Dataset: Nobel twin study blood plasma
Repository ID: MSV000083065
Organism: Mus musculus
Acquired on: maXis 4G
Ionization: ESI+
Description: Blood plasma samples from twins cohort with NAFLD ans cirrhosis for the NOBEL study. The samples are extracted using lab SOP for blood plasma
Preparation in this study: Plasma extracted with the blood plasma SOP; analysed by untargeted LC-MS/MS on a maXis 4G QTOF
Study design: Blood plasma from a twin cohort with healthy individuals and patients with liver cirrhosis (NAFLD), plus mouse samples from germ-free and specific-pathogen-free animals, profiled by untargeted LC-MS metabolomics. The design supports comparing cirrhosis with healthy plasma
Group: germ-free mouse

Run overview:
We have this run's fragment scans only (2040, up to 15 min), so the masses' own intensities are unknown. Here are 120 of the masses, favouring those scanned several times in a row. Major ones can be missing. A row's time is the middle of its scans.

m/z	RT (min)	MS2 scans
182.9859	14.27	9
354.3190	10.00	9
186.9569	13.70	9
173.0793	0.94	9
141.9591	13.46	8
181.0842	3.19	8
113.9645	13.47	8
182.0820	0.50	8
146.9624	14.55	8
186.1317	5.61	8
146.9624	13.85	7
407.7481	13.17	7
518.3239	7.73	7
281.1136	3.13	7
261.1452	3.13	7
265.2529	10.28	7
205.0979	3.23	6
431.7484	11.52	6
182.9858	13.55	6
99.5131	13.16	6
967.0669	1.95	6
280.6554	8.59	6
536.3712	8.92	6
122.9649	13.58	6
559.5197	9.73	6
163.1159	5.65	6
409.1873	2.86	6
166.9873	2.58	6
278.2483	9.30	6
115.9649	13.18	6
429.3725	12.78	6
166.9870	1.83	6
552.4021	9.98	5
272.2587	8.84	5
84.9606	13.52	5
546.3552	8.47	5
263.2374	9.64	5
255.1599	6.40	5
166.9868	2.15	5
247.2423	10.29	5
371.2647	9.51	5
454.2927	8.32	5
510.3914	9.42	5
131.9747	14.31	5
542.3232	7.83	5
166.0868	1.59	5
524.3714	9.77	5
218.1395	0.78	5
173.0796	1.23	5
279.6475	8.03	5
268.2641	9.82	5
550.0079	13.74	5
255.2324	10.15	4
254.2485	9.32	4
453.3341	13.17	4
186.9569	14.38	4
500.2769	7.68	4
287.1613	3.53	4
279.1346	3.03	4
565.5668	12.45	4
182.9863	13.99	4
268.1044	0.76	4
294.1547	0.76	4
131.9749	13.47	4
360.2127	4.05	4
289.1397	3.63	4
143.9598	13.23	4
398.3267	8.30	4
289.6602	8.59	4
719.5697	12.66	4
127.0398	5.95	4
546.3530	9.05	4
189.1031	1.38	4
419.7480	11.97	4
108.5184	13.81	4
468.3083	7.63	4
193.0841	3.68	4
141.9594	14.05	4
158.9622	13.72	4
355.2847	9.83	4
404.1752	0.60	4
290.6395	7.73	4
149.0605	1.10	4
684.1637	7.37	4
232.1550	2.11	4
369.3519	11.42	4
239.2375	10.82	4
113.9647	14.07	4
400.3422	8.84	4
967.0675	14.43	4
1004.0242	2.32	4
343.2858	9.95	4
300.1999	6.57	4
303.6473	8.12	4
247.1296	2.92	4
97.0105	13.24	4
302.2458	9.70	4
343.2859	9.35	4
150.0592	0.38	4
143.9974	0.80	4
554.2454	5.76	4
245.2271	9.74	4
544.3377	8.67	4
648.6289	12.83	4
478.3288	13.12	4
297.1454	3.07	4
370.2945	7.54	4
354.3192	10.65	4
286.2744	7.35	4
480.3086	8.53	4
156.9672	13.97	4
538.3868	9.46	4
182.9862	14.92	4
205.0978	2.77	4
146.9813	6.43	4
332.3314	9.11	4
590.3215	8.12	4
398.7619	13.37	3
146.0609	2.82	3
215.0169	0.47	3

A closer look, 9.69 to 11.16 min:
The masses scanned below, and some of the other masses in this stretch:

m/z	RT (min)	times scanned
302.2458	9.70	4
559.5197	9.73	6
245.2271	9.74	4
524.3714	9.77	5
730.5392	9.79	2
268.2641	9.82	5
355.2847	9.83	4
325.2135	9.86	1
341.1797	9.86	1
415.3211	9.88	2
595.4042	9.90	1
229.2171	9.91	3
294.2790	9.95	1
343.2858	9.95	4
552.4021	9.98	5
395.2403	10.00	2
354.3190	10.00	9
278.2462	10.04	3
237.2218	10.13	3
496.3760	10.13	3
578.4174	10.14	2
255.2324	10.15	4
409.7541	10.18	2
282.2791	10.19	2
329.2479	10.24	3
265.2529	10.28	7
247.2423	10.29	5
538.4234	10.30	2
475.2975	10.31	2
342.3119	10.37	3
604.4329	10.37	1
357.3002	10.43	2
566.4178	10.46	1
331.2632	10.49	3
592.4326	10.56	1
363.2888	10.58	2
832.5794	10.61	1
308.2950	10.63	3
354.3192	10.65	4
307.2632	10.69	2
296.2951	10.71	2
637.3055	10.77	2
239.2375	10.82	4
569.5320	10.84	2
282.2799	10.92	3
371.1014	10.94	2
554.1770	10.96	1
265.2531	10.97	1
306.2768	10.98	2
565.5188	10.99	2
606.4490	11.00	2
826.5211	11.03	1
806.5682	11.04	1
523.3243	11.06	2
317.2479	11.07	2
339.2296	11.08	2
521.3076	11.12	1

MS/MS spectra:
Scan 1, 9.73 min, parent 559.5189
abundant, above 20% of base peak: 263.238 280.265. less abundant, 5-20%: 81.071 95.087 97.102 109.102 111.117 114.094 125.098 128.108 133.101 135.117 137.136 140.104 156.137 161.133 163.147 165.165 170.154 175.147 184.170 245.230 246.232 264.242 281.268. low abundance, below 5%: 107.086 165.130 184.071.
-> The ion is C36H67N2O2+.
Peak assignments:
- 280.265: C18H34NO+
- 263.238: C18H31O+
- 170.154: C10H20NO+
- 165.165: C12H21+
- 161.133: C12H17+
- 135.117: C10H15+
- 133.101: C10H13+
- 128.108: C7H14NO+
- 125.098: C8H13O+
- 111.117: C8H15+
- 109.102: C8H13+
- 107.086: C8H11+
- 97.102: C7H13+
- 95.087: C7H11+
- 81.071: C6H9+

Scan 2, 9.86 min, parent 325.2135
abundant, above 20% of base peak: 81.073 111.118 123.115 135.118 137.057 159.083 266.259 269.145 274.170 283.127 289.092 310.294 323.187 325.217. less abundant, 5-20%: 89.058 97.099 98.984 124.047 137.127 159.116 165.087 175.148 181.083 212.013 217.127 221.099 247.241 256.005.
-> The ion is C20H30NaO2+. Another ion of the same compound would help confirm this. Some main peaks are unassigned, so the spectrum may be mixed.

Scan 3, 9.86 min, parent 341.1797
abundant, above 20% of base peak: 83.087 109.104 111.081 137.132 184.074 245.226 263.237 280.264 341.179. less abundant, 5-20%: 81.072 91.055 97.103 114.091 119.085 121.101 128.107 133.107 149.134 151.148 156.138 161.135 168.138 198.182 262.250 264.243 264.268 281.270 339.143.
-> Fragments with one fitting formula: 149.134 C11H17+, 97.103 C7H13+, 91.055 C7H7+. Formula: undetermined. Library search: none.

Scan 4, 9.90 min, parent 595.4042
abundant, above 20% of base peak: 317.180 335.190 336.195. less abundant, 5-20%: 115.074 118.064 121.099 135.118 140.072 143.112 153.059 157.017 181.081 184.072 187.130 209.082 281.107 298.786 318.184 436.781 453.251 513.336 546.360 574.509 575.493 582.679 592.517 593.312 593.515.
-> Fragments with one fitting formula: 140.072 C7H10NO2+, 135.118 C10H15+. Formula: undetermined. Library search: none.

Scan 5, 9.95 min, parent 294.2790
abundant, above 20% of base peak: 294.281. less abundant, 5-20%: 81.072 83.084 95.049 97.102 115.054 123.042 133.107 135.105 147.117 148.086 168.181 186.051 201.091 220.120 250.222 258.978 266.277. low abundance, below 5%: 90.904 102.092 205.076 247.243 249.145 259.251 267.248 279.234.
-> Ion formula probably C19H36NO+. Another ion of the same compound would help confirm this.

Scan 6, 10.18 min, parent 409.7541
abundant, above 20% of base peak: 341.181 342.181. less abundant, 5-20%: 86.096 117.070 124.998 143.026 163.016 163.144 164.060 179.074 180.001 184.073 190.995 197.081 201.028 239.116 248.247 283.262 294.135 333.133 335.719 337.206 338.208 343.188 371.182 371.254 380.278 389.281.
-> Fragments with one fitting formula: 117.070 C9H9+. Formula: undetermined. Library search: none.

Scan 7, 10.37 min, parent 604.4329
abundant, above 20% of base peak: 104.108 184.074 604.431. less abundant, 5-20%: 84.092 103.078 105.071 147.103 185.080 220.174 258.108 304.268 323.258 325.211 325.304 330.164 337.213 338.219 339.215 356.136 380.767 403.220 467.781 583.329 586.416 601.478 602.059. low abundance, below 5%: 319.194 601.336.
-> Fragments are those of a lysophosphatidylcholine. Mass fits LPC 24:2, C32H62NO7P, as [M+H]+.
Peak assignments:
- 604.431: C32H63NO7P+ precursor
- 319.194: C19H27O4+
- 184.074: C5H15NO4P+
- 147.103: C7H15O3+
- 105.071: C8H9+
- 104.108: C5H14NO+

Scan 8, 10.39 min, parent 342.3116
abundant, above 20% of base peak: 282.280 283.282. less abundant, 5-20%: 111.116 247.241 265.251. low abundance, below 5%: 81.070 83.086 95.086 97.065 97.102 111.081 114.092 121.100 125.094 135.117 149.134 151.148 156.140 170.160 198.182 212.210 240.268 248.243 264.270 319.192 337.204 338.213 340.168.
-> Tentative formulas, best first: C19H40N3O2+, score 0.16. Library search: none.

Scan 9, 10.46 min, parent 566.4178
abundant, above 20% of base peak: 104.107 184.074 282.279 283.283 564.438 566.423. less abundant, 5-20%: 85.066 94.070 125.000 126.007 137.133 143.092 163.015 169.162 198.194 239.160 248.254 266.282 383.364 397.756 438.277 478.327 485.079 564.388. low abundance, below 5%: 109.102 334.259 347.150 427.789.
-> Level 3: LPC 21:0 | C29H60NO7P | [M+H]+.
Peak assignments:
- 566.423: C29H61NO7P+ precursor
- 184.074: C5H15NO4P+
- 137.133: C10H17+
- 109.102: C8H13+
- 104.107: C5H14NO+
- 85.066: C5H9O+

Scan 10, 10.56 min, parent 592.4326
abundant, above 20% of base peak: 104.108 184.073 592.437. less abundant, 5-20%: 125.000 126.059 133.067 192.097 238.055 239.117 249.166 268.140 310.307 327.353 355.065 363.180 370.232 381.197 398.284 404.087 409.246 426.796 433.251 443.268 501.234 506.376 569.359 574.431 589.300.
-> Ion formula probably C31H63NO7P+.

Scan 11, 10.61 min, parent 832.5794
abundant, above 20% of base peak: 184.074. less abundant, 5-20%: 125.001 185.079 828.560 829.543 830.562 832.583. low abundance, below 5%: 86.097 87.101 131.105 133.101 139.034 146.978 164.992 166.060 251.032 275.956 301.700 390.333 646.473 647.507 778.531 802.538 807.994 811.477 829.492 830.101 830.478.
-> The ion is C46H84NNaO8P+. Class: Glycerophospholipids. Another ion of the same compound would help confirm this.
Peak assignments:
- 832.583: C46H84NNaO8P+ precursor
- 86.097: C5H12N+

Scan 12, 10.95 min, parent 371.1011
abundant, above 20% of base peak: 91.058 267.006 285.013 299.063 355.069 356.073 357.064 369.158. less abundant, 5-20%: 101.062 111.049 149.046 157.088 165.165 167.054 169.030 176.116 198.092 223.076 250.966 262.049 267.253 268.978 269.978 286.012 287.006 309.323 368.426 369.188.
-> Reads as siloxane background ion.

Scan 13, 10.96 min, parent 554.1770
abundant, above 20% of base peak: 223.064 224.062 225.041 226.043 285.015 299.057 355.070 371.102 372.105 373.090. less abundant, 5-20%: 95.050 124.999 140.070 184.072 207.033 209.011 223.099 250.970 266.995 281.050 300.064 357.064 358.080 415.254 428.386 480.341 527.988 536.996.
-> Fragments with one fitting formula: 95.050 C6H7O+. Formula: undetermined. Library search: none.

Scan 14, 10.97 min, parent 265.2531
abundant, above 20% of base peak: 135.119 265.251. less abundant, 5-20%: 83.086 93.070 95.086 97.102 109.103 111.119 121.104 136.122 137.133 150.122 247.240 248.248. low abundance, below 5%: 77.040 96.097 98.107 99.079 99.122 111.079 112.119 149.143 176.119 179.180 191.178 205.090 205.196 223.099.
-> Fragments with one fitting formula: 137.133 C10H17+, 97.102 C7H13+, 95.086 C7H11+, 93.070 C7H9+, 83.086 C6H11+. Formula: undetermined. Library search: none.

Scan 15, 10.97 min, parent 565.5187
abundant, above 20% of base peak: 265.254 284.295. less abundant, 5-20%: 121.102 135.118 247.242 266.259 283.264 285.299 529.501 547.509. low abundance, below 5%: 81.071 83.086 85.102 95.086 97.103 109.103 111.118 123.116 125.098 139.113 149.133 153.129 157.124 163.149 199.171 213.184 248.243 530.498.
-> The ion is C36H69O4+. Some main peaks are unassigned, so the spectrum may be mixed.

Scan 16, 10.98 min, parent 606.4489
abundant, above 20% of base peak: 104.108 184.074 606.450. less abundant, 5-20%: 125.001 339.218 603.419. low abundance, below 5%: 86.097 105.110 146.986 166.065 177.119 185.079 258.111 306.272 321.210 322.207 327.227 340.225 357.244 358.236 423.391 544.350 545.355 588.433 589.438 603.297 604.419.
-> Level 3: LPC 24:1 | C32H64NO7P | [M+H]+.
Peak assignments:
- 606.450: C32H65NO7P+ precursor
- 184.074: C5H15NO4P+
- 125.001: C2H6O4P+
- 104.108: C5H14NO+

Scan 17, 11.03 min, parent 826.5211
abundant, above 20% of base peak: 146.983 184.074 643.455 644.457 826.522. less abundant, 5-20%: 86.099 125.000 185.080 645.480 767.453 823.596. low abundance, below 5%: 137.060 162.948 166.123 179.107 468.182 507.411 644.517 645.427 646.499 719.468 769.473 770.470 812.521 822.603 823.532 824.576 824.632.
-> The ion is C42H78NNaO11P+. Class: Glycerophospholipids.
Peak assignments:
- 826.522: C42H78NNaO11P+ precursor
- 767.453: C39H69NaO11P+ (loss of C3H9N)
- 643.455: C39H64O5P+
- 146.983: C2H5NaO4P+

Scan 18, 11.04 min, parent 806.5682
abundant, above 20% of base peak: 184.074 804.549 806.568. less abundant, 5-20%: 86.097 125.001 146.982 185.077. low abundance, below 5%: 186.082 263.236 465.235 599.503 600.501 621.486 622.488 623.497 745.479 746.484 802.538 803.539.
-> Likely formula C46H80NO8P ([M+H]+, ion C46H81NO8P+). Class: Glycerophospholipids. A better scan would help confirm this.
Peak assignments:
- 806.568: C46H81NO8P+ precursor
- 184.074: C5H15NO4P+
- 125.001: C2H6O4P+
- 86.097: C5H12N+

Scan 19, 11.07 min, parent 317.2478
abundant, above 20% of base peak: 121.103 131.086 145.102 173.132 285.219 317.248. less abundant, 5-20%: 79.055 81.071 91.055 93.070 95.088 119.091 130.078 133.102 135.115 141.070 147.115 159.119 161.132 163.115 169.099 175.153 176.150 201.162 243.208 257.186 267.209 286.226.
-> Fragments with one fitting formula: 145.102 C11H13+, 133.102 C10H13+, 131.086 C10H11+, 93.070 C7H9+, 91.055 C7H7+, 79.055 C6H7+. Possible markers: 91.055 (benzyl or tropylium). Formula: undetermined. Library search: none.

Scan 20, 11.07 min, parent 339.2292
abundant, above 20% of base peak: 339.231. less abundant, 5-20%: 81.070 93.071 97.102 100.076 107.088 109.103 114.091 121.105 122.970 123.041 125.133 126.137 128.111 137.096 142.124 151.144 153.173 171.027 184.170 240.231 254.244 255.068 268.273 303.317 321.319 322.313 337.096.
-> The ion is C21H32NaO2+. Another ion of the same compound would help confirm this.

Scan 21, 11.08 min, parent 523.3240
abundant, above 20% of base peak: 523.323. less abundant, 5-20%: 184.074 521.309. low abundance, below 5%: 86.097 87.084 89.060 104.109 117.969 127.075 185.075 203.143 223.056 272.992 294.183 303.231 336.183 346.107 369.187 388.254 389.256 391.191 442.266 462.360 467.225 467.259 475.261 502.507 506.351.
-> Fragments with one fitting formula: 89.060 C4H9O2+, 86.097 C5H12N+. Possible markers: 89.060 (polyethylene glycol unit). Formula: undetermined. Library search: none.

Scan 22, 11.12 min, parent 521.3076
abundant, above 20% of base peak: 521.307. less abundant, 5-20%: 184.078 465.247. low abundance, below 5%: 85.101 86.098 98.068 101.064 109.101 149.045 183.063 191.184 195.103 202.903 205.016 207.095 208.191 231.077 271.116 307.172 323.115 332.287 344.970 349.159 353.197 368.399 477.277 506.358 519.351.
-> Precursor loses C4H8 to 465.247. Fragments with one fitting formula: 85.101 C6H13+. Formula: undetermined. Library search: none.

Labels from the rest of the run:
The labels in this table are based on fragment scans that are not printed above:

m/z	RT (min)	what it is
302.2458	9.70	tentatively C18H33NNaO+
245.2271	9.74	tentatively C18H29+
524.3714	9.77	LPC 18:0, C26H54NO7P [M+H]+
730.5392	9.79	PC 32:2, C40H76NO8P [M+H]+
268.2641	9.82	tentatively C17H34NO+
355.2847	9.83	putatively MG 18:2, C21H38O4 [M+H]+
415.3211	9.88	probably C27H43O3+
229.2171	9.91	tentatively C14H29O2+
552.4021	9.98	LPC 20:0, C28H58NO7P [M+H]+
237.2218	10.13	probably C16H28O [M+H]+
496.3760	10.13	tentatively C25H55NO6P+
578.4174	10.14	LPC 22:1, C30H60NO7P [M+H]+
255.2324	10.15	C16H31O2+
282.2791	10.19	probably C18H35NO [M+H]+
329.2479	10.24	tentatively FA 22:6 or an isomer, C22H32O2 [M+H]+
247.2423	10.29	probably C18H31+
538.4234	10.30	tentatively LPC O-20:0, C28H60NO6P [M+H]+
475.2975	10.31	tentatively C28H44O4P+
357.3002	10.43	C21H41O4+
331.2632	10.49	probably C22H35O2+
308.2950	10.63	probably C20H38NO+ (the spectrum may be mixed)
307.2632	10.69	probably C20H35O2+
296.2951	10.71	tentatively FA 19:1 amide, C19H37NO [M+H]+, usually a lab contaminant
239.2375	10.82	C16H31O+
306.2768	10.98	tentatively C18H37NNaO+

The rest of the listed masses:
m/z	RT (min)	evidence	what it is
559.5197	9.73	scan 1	C36H67N2O2+
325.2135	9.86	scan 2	probably C20H30NaO2+ (the spectrum may be mixed)
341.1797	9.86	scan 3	no label
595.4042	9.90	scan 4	no label
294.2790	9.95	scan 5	tentatively C19H36NO+
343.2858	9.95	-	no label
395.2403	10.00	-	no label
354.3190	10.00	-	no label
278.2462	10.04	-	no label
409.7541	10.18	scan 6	no label
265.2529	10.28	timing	probably [M+H-NH3]+ of the molecule that gives 282.2791 (C18H35NO)
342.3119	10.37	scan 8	no label
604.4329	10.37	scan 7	LPC 24:2, C32H62NO7P [M+H]+
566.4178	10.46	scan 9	LPC 21:0, C29H60NO7P [M+H]+
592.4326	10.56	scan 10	tentatively C31H63NO7P+
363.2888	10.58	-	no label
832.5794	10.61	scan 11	probably C46H84NNaO8P+
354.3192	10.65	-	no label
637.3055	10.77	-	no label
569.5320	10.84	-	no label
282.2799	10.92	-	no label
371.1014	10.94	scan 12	probably a siloxane background ion
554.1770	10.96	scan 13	no label
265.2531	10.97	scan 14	no label
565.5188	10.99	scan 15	probably C36H69O4+ (the spectrum may be mixed)
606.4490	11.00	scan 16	LPC 24:1, C32H64NO7P [M+H]+
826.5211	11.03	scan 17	C42H78NNaO11P+
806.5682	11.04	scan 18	probably C46H80NO8P [M+H]+
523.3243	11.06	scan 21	no label
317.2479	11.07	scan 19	no label
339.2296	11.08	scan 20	probably C21H32NaO2+
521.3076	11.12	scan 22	no label

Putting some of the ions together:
- At 10.19 min, 2 masses probably come from one molecule, C18H35NO: 282.2791 [M+H]+ and 265.2529 [M+H-NH3]+.